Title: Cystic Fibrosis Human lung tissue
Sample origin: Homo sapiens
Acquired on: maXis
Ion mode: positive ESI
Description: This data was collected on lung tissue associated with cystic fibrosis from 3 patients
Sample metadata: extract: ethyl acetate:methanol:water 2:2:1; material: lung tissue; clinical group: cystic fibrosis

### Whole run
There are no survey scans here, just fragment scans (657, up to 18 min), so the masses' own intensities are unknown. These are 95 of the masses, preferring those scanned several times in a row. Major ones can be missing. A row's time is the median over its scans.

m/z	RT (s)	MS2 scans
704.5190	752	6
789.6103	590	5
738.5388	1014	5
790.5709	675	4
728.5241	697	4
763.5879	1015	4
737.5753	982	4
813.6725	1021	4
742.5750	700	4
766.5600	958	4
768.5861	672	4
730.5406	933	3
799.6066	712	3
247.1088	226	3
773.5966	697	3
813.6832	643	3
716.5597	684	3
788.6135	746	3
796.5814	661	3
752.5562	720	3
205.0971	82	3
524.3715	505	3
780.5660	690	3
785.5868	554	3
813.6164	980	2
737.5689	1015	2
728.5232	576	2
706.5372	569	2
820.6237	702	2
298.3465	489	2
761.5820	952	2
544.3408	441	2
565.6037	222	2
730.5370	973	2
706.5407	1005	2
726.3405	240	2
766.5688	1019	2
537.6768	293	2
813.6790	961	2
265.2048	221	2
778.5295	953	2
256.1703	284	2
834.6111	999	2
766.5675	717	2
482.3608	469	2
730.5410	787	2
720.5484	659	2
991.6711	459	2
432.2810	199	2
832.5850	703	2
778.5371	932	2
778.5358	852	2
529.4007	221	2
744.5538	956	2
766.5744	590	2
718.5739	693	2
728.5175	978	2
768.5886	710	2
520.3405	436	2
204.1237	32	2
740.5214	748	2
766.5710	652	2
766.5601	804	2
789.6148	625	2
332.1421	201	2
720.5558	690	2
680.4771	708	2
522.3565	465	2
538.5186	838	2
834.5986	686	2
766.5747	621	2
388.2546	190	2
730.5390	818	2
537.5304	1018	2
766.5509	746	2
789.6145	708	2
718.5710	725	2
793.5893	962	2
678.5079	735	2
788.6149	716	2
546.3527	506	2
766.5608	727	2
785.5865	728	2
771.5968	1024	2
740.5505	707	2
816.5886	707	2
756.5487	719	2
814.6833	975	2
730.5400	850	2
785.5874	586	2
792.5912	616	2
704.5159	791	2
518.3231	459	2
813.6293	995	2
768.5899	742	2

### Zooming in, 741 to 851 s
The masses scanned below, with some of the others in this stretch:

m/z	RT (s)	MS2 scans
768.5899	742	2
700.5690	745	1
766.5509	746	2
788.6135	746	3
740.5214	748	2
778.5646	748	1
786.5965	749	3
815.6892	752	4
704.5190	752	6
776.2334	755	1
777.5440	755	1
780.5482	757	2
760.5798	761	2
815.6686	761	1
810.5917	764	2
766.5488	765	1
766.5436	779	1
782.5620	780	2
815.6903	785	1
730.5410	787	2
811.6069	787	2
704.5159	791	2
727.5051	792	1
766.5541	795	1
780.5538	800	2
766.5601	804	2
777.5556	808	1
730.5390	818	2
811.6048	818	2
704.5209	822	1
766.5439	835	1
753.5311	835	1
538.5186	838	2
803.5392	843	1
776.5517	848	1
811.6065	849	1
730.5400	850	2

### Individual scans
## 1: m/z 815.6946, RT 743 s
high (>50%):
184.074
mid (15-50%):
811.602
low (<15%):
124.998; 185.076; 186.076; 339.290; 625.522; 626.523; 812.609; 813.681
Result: Likely formula C47H95N2O6P ([M+H]+, ion C47H96N2O6P+).

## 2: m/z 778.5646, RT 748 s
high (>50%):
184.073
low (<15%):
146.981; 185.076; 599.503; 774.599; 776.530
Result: Ion formula probably C43H82NNaO7P+. Another ion of the same compound would help confirm this.
Peaks: 146.981 C2H5NaO4P+

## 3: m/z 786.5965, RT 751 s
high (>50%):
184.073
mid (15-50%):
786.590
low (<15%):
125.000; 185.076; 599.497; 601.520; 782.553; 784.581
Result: Ion formula probably C44H85NO8P+. This scan alone may not settle the call.
Peaks: 601.520 C39H69O4+

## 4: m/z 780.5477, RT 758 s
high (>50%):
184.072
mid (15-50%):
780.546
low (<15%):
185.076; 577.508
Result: Ion formula probably C44H79NO8P+. This scan alone may not settle the call.

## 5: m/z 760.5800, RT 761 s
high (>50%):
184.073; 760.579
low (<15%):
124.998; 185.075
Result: Likely formula C42H82NO8P ([M+H]+, ion C42H83NO8P+). This scan alone may not settle the call.

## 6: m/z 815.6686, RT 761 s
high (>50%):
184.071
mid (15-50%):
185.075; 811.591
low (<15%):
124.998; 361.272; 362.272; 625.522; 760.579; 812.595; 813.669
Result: Ion formula probably C46H92N2O7P+. Another ion of the same compound would help confirm this.

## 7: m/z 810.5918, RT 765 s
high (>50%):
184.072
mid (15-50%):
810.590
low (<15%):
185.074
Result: Tentatively the lipid PC 38:4 (C46H84NO8P, [M+H]+). This scan alone may not settle the call.

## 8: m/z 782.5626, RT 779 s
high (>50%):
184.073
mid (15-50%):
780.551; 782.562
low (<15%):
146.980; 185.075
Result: Ion formula probably C44H81NO8P+.

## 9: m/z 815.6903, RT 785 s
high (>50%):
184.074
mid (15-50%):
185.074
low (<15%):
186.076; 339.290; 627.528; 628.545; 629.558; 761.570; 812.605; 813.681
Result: Tentatively the lipid SM 42:1;O2 (C47H95N2O6P, [M+H]+). This scan alone may not settle the call.

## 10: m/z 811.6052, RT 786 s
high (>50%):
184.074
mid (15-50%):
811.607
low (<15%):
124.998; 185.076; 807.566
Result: Probably PC 38:4, C46H84NO8P, as [M+H]+. What was isolated is the M+1 isotope of that ion.

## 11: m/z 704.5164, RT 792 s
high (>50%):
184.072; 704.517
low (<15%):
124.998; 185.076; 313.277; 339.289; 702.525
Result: Likely formula C38H74NO8P ([M+H]+, ion C38H75NO8P+).
Peaks: 704.517 C38H75NO8P+ (precursor) | 339.289 C21H39O3+

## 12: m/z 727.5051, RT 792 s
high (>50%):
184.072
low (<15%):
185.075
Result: Ion formula probably C39H72N2O8P+.

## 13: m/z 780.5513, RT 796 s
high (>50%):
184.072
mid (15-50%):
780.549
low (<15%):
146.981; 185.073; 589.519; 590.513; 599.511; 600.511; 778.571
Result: Likely formula C44H78NO8P ([M+H]+, ion C44H79NO8P+). This scan alone may not settle the call.

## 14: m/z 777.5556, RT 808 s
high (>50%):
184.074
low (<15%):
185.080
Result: Probably SM 39:7;O3, C44H77N2O7P, as [M+H]+.

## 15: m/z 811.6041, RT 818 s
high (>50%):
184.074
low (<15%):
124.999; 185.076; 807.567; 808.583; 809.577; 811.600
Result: Tentatively the lipid PC 38:4 (C46H84NO8P, [M+H]+). What was isolated is the M+1 isotope of that ion.

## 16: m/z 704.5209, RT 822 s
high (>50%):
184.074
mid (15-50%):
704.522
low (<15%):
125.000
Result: Probably PC 30:1, C38H74NO8P, as [M+H]+.

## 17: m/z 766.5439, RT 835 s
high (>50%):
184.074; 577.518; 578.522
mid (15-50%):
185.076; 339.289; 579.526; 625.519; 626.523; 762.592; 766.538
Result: Ion formula probably C43H77NO8P+. This scan alone may not settle the call.
Peaks: 766.538 C43H77NO8P+ (precursor) | 626.523 C37H73NO4P+ (C6H4O4 lost) | 339.289 C21H39O3+

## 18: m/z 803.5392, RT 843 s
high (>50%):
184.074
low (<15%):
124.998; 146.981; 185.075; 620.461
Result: Tentatively the lipid PC 38:8 (C46H76NO8P, [M+H]+). What was isolated is the M+1 isotope of that ion.

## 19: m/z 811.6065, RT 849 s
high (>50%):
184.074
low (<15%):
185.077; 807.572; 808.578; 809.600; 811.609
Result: Tentatively the lipid PC 38:4 (C46H84NO8P, [M+H]+). What was isolated is the M+1 isotope of that ion.

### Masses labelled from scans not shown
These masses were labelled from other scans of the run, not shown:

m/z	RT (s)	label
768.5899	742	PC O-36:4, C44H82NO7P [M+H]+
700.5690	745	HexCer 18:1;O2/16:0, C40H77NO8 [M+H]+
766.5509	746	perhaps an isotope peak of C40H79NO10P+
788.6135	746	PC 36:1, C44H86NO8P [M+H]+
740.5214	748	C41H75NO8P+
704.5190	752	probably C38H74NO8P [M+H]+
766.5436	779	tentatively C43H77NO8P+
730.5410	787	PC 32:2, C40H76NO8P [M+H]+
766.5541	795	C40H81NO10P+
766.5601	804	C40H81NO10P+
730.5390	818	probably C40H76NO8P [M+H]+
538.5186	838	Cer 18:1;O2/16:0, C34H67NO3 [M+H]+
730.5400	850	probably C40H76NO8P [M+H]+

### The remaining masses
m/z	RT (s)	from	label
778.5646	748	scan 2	tentatively C43H82NNaO7P+
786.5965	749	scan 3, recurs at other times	tentatively C44H85NO8P+ (perhaps background, or a peak's tail)
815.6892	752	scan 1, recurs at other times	probably C47H95N2O6P [M+H]+ (perhaps background, or a peak's tail)
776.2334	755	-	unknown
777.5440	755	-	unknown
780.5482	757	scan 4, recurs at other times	tentatively C44H79NO8P+ (perhaps background, or a peak's tail)
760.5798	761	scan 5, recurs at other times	probably C42H82NO8P [M+H]+ (perhaps background, or a peak's tail)
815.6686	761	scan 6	tentatively C46H92N2O7P+
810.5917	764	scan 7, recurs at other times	tentatively PC 38:4, C46H84NO8P [M+H]+ (perhaps background, or a peak's tail)
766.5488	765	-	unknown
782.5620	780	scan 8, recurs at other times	tentatively C44H81NO8P+ (perhaps background, or a peak's tail)
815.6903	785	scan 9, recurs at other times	tentatively SM 42:1;O2, C47H95N2O6P [M+H]+ (perhaps background, or a peak's tail)
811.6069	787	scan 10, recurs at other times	perhaps an isotope peak of C46H85NO8P+ (perhaps background, or a peak's tail)
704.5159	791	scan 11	probably C38H74NO8P [M+H]+
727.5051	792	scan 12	tentatively C39H72N2O8P+
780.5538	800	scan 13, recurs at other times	probably C44H78NO8P [M+H]+ (perhaps background, or a peak's tail)
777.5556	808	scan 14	likely SM 39:7;O3, C44H77N2O7P [M+H]+
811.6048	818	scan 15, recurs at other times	perhaps an isotope peak of C46H85NO8P+ (perhaps background, or a peak's tail)
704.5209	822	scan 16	likely PC 30:1, C38H74NO8P [M+H]+
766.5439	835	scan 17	tentatively C43H77NO8P+
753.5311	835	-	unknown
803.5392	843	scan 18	perhaps an isotope peak of C46H77NO8P+
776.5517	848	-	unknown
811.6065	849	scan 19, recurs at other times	perhaps an isotope peak of C46H85NO8P+ (perhaps background, or a peak's tail)